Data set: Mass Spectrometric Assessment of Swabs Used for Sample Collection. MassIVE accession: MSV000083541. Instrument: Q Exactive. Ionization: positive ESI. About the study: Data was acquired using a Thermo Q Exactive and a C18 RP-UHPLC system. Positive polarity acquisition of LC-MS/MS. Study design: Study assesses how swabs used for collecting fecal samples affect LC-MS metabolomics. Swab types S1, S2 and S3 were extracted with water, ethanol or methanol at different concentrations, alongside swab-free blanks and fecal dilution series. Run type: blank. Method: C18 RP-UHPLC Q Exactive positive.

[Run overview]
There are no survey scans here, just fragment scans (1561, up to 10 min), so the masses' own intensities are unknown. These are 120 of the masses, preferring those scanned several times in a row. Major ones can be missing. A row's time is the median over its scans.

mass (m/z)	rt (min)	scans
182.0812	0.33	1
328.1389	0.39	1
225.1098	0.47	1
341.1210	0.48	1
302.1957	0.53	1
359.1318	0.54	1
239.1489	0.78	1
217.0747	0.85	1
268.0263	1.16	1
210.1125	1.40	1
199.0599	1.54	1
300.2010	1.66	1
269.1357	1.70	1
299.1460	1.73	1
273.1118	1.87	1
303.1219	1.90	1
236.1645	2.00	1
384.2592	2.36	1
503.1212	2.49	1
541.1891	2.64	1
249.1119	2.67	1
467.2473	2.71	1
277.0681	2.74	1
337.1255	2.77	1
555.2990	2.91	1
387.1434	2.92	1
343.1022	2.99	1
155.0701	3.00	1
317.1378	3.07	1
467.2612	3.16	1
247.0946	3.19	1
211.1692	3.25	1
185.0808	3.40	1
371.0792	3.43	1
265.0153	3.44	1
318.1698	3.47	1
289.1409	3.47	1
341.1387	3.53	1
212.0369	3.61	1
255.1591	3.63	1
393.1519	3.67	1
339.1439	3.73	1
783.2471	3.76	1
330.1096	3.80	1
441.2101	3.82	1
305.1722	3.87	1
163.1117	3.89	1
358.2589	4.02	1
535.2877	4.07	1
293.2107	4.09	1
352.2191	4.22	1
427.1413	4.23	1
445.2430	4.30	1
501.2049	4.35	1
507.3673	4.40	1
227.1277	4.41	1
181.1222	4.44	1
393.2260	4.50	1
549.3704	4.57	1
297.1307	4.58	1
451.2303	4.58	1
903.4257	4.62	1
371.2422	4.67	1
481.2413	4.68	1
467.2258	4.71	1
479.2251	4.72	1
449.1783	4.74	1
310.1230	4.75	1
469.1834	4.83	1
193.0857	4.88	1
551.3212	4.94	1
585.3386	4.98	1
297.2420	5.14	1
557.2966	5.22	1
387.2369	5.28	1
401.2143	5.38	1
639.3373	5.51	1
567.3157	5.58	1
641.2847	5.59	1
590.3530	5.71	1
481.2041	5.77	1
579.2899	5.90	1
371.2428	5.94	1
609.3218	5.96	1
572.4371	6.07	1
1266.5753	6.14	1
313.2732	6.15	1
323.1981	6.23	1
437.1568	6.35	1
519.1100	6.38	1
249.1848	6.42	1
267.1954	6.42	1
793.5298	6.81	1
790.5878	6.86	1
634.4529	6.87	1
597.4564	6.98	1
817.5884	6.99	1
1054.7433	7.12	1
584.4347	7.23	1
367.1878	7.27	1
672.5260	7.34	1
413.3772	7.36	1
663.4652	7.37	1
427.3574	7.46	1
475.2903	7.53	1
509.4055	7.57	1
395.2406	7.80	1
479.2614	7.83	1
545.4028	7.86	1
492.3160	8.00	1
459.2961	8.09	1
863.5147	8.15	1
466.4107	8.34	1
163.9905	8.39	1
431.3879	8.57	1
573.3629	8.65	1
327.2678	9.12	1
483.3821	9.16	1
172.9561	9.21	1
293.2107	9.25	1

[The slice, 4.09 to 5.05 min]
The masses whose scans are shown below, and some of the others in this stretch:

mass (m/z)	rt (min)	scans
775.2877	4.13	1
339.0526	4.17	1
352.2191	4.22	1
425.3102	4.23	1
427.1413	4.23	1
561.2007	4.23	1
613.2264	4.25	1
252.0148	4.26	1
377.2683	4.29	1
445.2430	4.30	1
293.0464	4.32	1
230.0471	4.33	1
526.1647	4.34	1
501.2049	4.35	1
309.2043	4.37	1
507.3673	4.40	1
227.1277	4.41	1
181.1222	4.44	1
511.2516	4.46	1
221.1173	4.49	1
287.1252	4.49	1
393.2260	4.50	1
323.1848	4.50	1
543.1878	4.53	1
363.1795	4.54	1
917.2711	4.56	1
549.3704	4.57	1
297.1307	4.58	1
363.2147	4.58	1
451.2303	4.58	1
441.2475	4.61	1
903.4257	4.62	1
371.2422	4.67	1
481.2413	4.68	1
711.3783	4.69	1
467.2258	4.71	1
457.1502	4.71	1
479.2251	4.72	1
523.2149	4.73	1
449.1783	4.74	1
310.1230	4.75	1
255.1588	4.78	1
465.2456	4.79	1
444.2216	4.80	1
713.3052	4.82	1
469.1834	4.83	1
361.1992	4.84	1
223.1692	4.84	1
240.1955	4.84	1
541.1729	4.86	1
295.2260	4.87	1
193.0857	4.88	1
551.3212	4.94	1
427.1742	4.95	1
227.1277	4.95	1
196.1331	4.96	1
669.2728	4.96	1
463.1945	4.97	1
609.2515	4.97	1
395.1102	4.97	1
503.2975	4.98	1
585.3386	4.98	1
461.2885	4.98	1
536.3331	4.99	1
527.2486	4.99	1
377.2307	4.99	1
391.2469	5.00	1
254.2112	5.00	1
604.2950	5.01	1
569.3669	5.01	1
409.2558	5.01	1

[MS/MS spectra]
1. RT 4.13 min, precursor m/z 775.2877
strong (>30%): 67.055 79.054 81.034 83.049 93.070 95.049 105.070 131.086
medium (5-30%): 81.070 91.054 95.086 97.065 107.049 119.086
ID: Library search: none. No formula scored well. Low-mass fragments fit 131.086 C10H11+, 119.086 C9H11+, 107.049 C7H7O+, 105.070 C8H9+, 97.065 C6H9O+, 95.086 C7H11+, 95.049 C6H7O+, 93.070 C7H9+, 91.054 C7H7+, 83.049 C5H7O+, 81.070 C6H9+, 81.034 C5H5O+, 79.054 C6H7+, 67.055 C5H7+.

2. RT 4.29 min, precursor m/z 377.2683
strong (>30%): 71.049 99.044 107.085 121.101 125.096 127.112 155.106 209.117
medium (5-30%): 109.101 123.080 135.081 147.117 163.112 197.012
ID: Best ion formula, uncertain: C23H37O4+. This ion alone may not settle the call.
Assigned peaks:
- m/z 71.049 C4H7O+
- m/z 99.044 C5H7O2+
- m/z 107.085 C8H11+
- m/z 109.101 C8H13+
- m/z 121.101 C9H13+
- m/z 123.080 C8H11O+
- m/z 125.096 C8H13O+
- m/z 127.112 C8H15O+
- m/z 135.081 C9H11O+
- m/z 147.117 C11H15+
- m/z 155.106 C9H15O2+
- m/z 163.112 C11H15O+
- m/z 209.117 C12H17O3+

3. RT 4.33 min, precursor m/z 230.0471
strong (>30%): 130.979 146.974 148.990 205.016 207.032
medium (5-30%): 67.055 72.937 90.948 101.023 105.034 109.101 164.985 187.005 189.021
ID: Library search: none. No formula scored well. Low-mass fragments fit 101.023 C4H5O3+, 67.055 C5H7+.

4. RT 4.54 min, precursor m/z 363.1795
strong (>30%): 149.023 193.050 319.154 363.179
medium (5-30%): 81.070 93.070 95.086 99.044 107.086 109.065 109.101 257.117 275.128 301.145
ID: Composition C20H27O6+; not identified further.
Assigned peaks:
- m/z 81.070 C6H9+
- m/z 93.070 C7H9+
- m/z 95.086 C7H11+
- m/z 99.044 C5H7O2+
- m/z 107.086 C8H11+
- m/z 109.065 C7H9O+
- m/z 109.101 C8H13+
- m/z 149.023 C8H5O3+
- m/z 193.050 C10H9O4+
- m/z 257.117 C16H17O3+
- m/z 275.128 C16H19O4+ (loss of C4H8O2)
- m/z 301.145 C18H21O4+ (loss of C2H6O2)
- m/z 319.154 C18H23O5+ (loss of C2H4O)
- m/z 363.179 C20H27O6+ precursor

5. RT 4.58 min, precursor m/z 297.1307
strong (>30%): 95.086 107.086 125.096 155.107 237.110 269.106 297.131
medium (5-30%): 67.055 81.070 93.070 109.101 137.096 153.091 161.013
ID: Composition C13H22NaO6+; not identified further. This ion alone may not settle the call.
Assigned peaks:
- m/z 67.055 C5H7+
- m/z 81.070 C6H9+
- m/z 93.070 C7H9+
- m/z 95.086 C7H11+
- m/z 107.086 C8H11+
- m/z 109.101 C8H13+
- m/z 125.096 C8H13O+
- m/z 137.096 C9H13O+
- m/z 153.091 C9H13O2+
- m/z 155.107 C9H15O2+
- m/z 237.110 C11H18NaO4+ (loss of C2H4O2)
- m/z 297.131 C13H22NaO6+ precursor

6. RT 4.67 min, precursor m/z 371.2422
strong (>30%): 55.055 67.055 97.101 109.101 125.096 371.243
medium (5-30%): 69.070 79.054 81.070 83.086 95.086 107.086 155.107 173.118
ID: C20H35O6+; most likely C20H34O6 as [M+H]+. No structure assigned.
Assigned peaks:
- m/z 55.055 C4H7+
- m/z 67.055 C5H7+
- m/z 69.070 C5H9+
- m/z 79.054 C6H7+
- m/z 81.070 C6H9+
- m/z 83.086 C6H11+
- m/z 95.086 C7H11+
- m/z 97.101 C7H13+
- m/z 107.086 C8H11+
- m/z 109.101 C8H13+
- m/z 125.096 C8H13O+
- m/z 155.107 C9H15O2+
- m/z 173.118 C9H17O3+
- m/z 371.243 C20H35O6+ precursor

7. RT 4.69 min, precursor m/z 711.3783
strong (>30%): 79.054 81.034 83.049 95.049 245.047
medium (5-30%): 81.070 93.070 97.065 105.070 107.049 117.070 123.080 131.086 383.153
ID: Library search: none. Tentative formulas, best first: C46H51N2O5+ 0.15. Low-mass fragments fit 131.086 C10H11+, 123.080 C8H11O+, 117.070 C9H9+, 107.049 C7H7O+, 105.070 C8H9+, 97.065 C6H9O+, 93.070 C7H9+, 83.049 C5H7O+, 81.070 C6H9+, 81.034 C5H5O+, 79.054 C6H7+.

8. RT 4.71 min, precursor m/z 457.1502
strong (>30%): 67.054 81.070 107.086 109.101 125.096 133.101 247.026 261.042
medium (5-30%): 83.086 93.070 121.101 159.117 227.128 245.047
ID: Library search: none. Tentative formulas, best first: C25H21N4O5+ 0.29. Low-mass fragments fit 159.117 C12H15+, 133.101 C10H13+, 125.096 C8H13O+, 121.101 C9H13+, 109.101 C8H13+, 107.086 C8H11+, 93.070 C7H9+, 83.086 C6H11+, 81.070 C6H9+, 67.054 C5H7+.

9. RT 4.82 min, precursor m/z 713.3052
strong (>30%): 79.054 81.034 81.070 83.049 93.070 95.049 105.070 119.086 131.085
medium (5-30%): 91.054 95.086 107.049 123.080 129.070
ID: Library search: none. Tentative formulas, best first: C27H53O21+ 0.18. Low-mass fragments fit 131.085 C10H11+, 129.070 C10H9+, 119.086 C9H11+, 105.070 C8H9+, 95.086 C7H11+, 95.049 C6H7O+, 93.070 C7H9+, 91.054 C7H7+, 83.049 C5H7O+, 81.070 C6H9+, 81.034 C5H5O+, 79.054 C6H7+.

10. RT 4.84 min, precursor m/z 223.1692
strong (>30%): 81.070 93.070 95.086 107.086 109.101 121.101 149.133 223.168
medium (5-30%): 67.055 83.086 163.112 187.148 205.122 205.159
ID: Composition C14H23O2+; not identified further.
Assigned peaks:
- m/z 67.055 C5H7+
- m/z 81.070 C6H9+
- m/z 83.086 C6H11+
- m/z 93.070 C7H9+
- m/z 95.086 C7H11+
- m/z 107.086 C8H11+
- m/z 109.101 C8H13+
- m/z 121.101 C9H13+
- m/z 149.133 C11H17+ (loss of C3H6O2)
- m/z 163.112 C11H15O+ (loss of C3H8O)
- m/z 187.148 C14H19+ (loss of 2 H2O)
- m/z 205.159 C14H21O+ (loss of H2O)
- m/z 223.168 C14H23O2+ precursor

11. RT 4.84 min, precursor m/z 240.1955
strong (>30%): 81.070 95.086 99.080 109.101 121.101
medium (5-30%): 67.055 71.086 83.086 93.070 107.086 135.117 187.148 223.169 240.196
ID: Composition C14H26NO2+; not identified further.
Assigned peaks:
- m/z 67.055 C5H7+
- m/z 71.086 C5H11+
- m/z 81.070 C6H9+
- m/z 83.086 C6H11+
- m/z 93.070 C7H9+
- m/z 95.086 C7H11+
- m/z 99.080 C6H11O+
- m/z 107.086 C8H11+
- m/z 109.101 C8H13+
- m/z 121.101 C9H13+
- m/z 135.117 C10H15+
- m/z 187.148 C14H19+ (loss of 2 H2O + NH3)
- m/z 223.169 C14H23O2+ (loss of NH3)
- m/z 240.196 C14H26NO2+ precursor

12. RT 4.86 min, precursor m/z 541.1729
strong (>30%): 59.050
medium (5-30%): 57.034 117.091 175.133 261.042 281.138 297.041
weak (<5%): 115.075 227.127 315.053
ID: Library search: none. Tentative formulas, best first: C27H30N2O8P+ 0.25. Low-mass fragments fit 117.091 C6H13O2+, 59.050 C3H7O+, 57.034 C3H5O+.

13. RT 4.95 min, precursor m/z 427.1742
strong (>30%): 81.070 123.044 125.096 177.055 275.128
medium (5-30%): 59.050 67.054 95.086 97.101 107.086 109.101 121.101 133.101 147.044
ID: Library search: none. Tentative formulas, best first: C24H27O7+ 0.85. If C24H27O7+: fragments: 275.128 C16H19O4+, 177.055 C10H9O3+, 147.044 C9H7O2+, 133.101 C10H13+, 125.096 C8H13O+, 123.044 C7H7O2+, 121.101 C9H13+, 109.101 C8H13+, 107.086 C8H11+, 97.101 C7H13+, 95.086 C7H11+, 81.070 C6H9+, 67.054 C5H7+, 59.050 C3H7O+.

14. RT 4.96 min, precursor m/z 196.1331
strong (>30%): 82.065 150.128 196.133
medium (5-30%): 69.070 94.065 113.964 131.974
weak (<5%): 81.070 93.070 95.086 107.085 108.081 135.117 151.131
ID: Composition C11H18NO2+; not identified further.
Assigned peaks:
- m/z 69.070 C5H9+
- m/z 81.070 C6H9+
- m/z 82.065 C5H8N+
- m/z 94.065 C6H8N+
- m/z 108.081 C7H10N+ (loss of C4H8O2)
- m/z 150.128 C10H16N+ (loss of CH2O2)
- m/z 196.133 C11H18NO2+ precursor

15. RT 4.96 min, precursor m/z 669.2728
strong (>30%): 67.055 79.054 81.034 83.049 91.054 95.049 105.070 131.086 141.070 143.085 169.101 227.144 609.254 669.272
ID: C30H46NaO15+; most likely C30H46O15 as [M+Na]+. No structure assigned. This ion alone may not settle the call.
Assigned peaks:
- m/z 67.055 C5H7+
- m/z 79.054 C6H7+
- m/z 81.034 C5H5O+
- m/z 83.049 C5H7O+
- m/z 91.054 C7H7+
- m/z 95.049 C6H7O+
- m/z 105.070 C8H9+
- m/z 131.086 C10H11+
- m/z 141.070 C11H9+
- m/z 143.085 C11H11+
- m/z 169.101 C13H13+
- m/z 669.272 C30H46NaO15+ precursor

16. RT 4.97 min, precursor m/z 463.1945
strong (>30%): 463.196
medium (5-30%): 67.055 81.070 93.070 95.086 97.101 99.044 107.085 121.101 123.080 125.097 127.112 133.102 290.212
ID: Best ion formula, uncertain: C22H32NaO9+. This ion alone may not settle the call.
Assigned peaks:
- m/z 67.055 C5H7+
- m/z 81.070 C6H9+
- m/z 93.070 C7H9+
- m/z 95.086 C7H11+
- m/z 97.101 C7H13+
- m/z 99.044 C5H7O2+
- m/z 107.085 C8H11+
- m/z 121.101 C9H13+
- m/z 123.080 C8H11O+
- m/z 125.097 C8H13O+
- m/z 127.112 C8H15O+
- m/z 133.102 C10H13+
- m/z 463.196 C22H32NaO9+ precursor

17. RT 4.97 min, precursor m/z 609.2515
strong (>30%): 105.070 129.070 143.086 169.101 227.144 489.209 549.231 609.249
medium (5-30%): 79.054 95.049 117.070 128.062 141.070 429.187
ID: C28H42NaO13+; most likely C28H42O13 as [M+Na]+. No structure assigned.
Assigned peaks:
- m/z 79.054 C6H7+
- m/z 95.049 C6H7O+
- m/z 105.070 C8H9+
- m/z 117.070 C9H9+
- m/z 128.062 C10H8+•
- m/z 129.070 C10H9+
- m/z 141.070 C11H9+
- m/z 143.086 C11H11+
- m/z 169.101 C13H13+
- m/z 227.144 C16H19O+
- m/z 429.187 C22H30NaO7+
- m/z 489.209 C24H34NaO9+
- m/z 549.231 C26H38NaO11+ (loss of C2H4O2)
- m/z 609.249 C28H42NaO13+ precursor

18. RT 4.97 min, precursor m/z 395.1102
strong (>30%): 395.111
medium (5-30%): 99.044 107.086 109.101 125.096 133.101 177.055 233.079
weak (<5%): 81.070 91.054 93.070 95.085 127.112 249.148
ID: [M+Na]+ of C20H20O7; probably COc1cc(C(=O)C2(C)OC2(C)C(=O)c2ccc(O)c(OC)c2)ccc1O or a near isomer.
Candidates for C20H20O7 [M+Na]+, with the chance of each:
- COc1cc(C(=O)C2(C)OC2(C)C(=O)c2ccc(O)c(OC)c2)ccc1O 0.19
- none of these 0.81
Assigned peaks:
- m/z 81.070 C6H9+
- m/z 91.054 C7H7+
- m/z 93.070 C7H9+
- m/z 95.085 C7H11+
- m/z 99.044 C5H7O2+
- m/z 107.086 C8H11+
- m/z 109.101 C8H13+
- m/z 125.096 C8H13O+
- m/z 127.112 C8H15O+
- m/z 133.101 C10H13+
- m/z 177.055 C10H9O3+
- m/z 233.079 C11H14NaO4+
- m/z 395.111 C20H20NaO7+ precursor

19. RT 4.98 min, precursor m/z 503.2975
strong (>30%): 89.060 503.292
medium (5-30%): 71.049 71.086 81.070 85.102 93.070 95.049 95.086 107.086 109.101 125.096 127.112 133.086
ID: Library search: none. Tentative formulas, best first: C29H43O7+ 0.24; C27H44NaO7+ 0.13. Low-mass fragments fit 127.112 C8H15O+, 125.096 C8H13O+, 109.101 C8H13+, 107.086 C8H11+, 95.086 C7H11+, 95.049 C6H7O+, 93.070 C7H9+, 89.060 C4H9O2+, 85.102 C6H13+, 81.070 C6H9+, 71.086 C5H11+, 71.049 C4H7O+.

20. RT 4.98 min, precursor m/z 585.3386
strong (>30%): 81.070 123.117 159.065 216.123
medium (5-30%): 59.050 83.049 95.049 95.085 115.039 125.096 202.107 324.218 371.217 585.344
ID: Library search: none. Tentative formulas, best first: C29H49N2O10+ 0.20. Low-mass fragments fit 159.065 C7H11O4+, 125.096 C8H13O+, 123.117 C9H15+, 115.039 C5H7O3+, 95.085 C7H11+, 95.049 C6H7O+, 83.049 C5H7O+, 81.070 C6H9+, 59.050 C3H7O+.

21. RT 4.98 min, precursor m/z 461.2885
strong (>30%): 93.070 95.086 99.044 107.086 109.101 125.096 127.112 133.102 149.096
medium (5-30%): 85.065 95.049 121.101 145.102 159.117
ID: Composition C27H41O6+; not identified further.
Assigned peaks:
- m/z 85.065 C5H9O+
- m/z 93.070 C7H9+
- m/z 95.049 C6H7O+
- m/z 95.086 C7H11+
- m/z 99.044 C5H7O2+
- m/z 107.086 C8H11+
- m/z 109.101 C8H13+
- m/z 121.101 C9H13+
- m/z 125.096 C8H13O+
- m/z 127.112 C8H15O+
- m/z 133.102 C10H13+
- m/z 145.102 C11H13+
- m/z 149.096 C10H13O+
- m/z 159.117 C12H15+

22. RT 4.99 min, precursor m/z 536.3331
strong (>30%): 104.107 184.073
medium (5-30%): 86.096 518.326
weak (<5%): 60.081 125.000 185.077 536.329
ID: A weak lead: LPC 18:2;O, C26H50NO8P, [M+H]+.
Assigned peaks:
- m/z 86.096 C5H12N+
- m/z 104.107 C5H14NO+
- m/z 125.000 C2H6O4P+
- m/z 184.073 C5H15NO4P+
- m/z 518.326 C26H49NO7P+ (loss of H2O)
- m/z 536.329 C26H51NO8P+ precursor

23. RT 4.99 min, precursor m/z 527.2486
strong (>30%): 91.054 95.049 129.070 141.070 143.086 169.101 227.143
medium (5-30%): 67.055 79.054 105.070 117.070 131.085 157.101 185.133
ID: C26H39O11+; most likely C26H38O11 as [M+H]+. No structure assigned.
Assigned peaks:
- m/z 67.055 C5H7+
- m/z 79.054 C6H7+
- m/z 91.054 C7H7+
- m/z 95.049 C6H7O+
- m/z 105.070 C8H9+
- m/z 117.070 C9H9+
- m/z 129.070 C10H9+
- m/z 131.085 C10H11+
- m/z 141.070 C11H9+
- m/z 143.086 C11H11+
- m/z 157.101 C12H13+
- m/z 169.101 C13H13+
- m/z 185.133 C14H17+
- m/z 227.143 C16H19O+

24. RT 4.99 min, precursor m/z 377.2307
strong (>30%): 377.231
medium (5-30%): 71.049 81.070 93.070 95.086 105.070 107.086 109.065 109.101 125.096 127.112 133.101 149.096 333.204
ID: Best ion formula, uncertain: C22H33O5+.
Assigned peaks:
- m/z 71.049 C4H7O+
- m/z 81.070 C6H9+
- m/z 93.070 C7H9+
- m/z 95.086 C7H11+
- m/z 105.070 C8H9+
- m/z 107.086 C8H11+
- m/z 109.065 C7H9O+
- m/z 109.101 C8H13+
- m/z 125.096 C8H13O+
- m/z 127.112 C8H15O+
- m/z 133.101 C10H13+
- m/z 149.096 C10H13O+
- m/z 377.231 C22H33O5+ precursor

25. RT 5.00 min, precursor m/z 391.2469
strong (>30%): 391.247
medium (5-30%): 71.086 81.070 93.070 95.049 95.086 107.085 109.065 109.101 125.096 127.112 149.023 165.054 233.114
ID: Best ion formula, uncertain: C23H35O5+.
Assigned peaks:
- m/z 71.086 C5H11+
- m/z 81.070 C6H9+
- m/z 93.070 C7H9+
- m/z 95.049 C6H7O+
- m/z 95.086 C7H11+
- m/z 107.085 C8H11+
- m/z 109.065 C7H9O+
- m/z 109.101 C8H13+
- m/z 125.096 C8H13O+
- m/z 127.112 C8H15O+
- m/z 149.023 C8H5O3+
- m/z 165.054 C9H9O3+
- m/z 391.247 C23H35O5+ precursor

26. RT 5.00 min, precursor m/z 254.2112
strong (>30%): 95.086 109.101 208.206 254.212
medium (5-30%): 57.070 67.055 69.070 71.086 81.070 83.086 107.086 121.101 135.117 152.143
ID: Composition C15H28NO2+; not identified further.
Assigned peaks:
- m/z 57.070 C4H9+
- m/z 67.055 C5H7+
- m/z 69.070 C5H9+
- m/z 71.086 C5H11+
- m/z 81.070 C6H9+
- m/z 83.086 C6H11+
- m/z 95.086 C7H11+
- m/z 107.086 C8H11+
- m/z 109.101 C8H13+
- m/z 121.101 C9H13+
- m/z 135.117 C10H15+
- m/z 152.143 C10H18N+
- m/z 208.206 C14H26N+ (loss of CH2O2)
- m/z 254.212 C15H28NO2+ precursor

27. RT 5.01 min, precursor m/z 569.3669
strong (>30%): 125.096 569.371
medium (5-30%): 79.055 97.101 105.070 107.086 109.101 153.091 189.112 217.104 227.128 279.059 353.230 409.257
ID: Best ion formula, uncertain: C31H53O9+.
Assigned peaks:
- m/z 79.055 C6H7+
- m/z 97.101 C7H13+
- m/z 105.070 C8H9+
- m/z 107.086 C8H11+
- m/z 109.101 C8H13+
- m/z 125.096 C8H13O+
- m/z 153.091 C9H13O2+
- m/z 189.112 C9H17O4+
- m/z 227.128 C12H19O4+
- m/z 569.371 C31H53O9+ precursor

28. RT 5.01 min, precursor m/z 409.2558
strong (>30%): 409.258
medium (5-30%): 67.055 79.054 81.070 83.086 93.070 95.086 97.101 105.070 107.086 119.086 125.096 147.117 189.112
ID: Best ion formula, uncertain: C23H37O6+. This ion alone may not settle the call.
Assigned peaks:
- m/z 67.055 C5H7+
- m/z 79.054 C6H7+
- m/z 81.070 C6H9+
- m/z 83.086 C6H11+
- m/z 93.070 C7H9+
- m/z 95.086 C7H11+
- m/z 97.101 C7H13+
- m/z 105.070 C8H9+
- m/z 107.086 C8H11+
- m/z 119.086 C9H11+
- m/z 125.096 C8H13O+
- m/z 147.117 C11H15+
- m/z 189.112 C9H17O4+
- m/z 409.258 C23H37O6+ precursor

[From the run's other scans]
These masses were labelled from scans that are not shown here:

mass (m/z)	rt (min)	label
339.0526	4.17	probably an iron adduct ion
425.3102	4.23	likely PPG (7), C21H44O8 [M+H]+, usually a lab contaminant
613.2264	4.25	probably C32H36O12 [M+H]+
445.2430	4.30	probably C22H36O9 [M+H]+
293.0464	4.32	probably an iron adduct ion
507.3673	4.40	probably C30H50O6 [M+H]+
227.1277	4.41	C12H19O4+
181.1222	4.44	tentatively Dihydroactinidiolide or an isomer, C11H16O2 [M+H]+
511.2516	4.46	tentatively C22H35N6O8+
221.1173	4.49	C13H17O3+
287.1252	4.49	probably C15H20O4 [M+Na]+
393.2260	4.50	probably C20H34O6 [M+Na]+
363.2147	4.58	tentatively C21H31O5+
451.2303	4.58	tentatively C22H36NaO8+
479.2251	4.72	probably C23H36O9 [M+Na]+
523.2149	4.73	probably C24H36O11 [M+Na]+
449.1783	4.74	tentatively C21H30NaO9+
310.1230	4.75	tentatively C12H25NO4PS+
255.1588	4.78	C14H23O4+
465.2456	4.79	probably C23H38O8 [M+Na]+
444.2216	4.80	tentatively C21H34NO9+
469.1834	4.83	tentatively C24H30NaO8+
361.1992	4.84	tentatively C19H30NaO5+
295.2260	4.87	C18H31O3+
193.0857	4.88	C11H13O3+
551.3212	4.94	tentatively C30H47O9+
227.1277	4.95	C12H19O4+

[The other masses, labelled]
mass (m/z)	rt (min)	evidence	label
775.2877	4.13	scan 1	unlabelled
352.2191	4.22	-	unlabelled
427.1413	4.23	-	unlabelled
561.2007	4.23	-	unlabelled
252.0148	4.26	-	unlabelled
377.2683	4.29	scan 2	tentatively C23H37O4+
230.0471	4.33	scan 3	unlabelled
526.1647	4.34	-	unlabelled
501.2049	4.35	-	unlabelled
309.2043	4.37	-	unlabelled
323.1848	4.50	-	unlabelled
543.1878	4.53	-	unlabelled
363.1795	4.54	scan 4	C20H27O6+
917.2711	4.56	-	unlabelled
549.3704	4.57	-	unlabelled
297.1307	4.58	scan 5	probably C13H22NaO6+
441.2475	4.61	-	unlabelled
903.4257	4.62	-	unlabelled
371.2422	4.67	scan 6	probably C20H34O6 [M+H]+
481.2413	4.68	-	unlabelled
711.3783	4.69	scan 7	unlabelled
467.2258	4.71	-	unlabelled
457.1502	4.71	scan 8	unlabelled
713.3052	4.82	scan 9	unlabelled
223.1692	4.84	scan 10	C14H23O2+
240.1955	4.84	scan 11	C14H26NO2+
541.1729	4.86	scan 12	unlabelled
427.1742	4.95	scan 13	unlabelled
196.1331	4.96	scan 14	C11H18NO2+
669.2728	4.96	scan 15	probably C30H46O15 [M+Na]+
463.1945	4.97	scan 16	tentatively C22H32NaO9+
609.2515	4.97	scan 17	probably C28H42O13 [M+Na]+
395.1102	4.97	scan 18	likely COc1cc(C(=O)C2(C)OC2(C)C(=O)c2ccc(O)c(OC)c2)ccc1O or an isomer, C20H20O7 [M+Na]+
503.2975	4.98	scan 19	unlabelled
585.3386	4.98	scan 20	unlabelled
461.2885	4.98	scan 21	C27H41O6+
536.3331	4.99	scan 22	tentatively LPC 18:2;O, C26H50NO8P [M+H]+
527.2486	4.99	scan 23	probably C26H38O11 [M+H]+
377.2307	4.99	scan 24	tentatively C22H33O5+
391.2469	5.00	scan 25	tentatively C23H35O5+
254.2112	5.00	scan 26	C15H28NO2+
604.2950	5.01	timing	probably [M+NH4]+ of the molecule that gives 609.2515 (C28H42O13)
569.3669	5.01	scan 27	tentatively C31H53O9+
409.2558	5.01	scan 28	tentatively C23H37O6+

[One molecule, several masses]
- At 4.97 min, 2 masses probably come from one molecule, C28H42O13: 609.2515 [M+Na]+ and 604.2950 [M+NH4]+.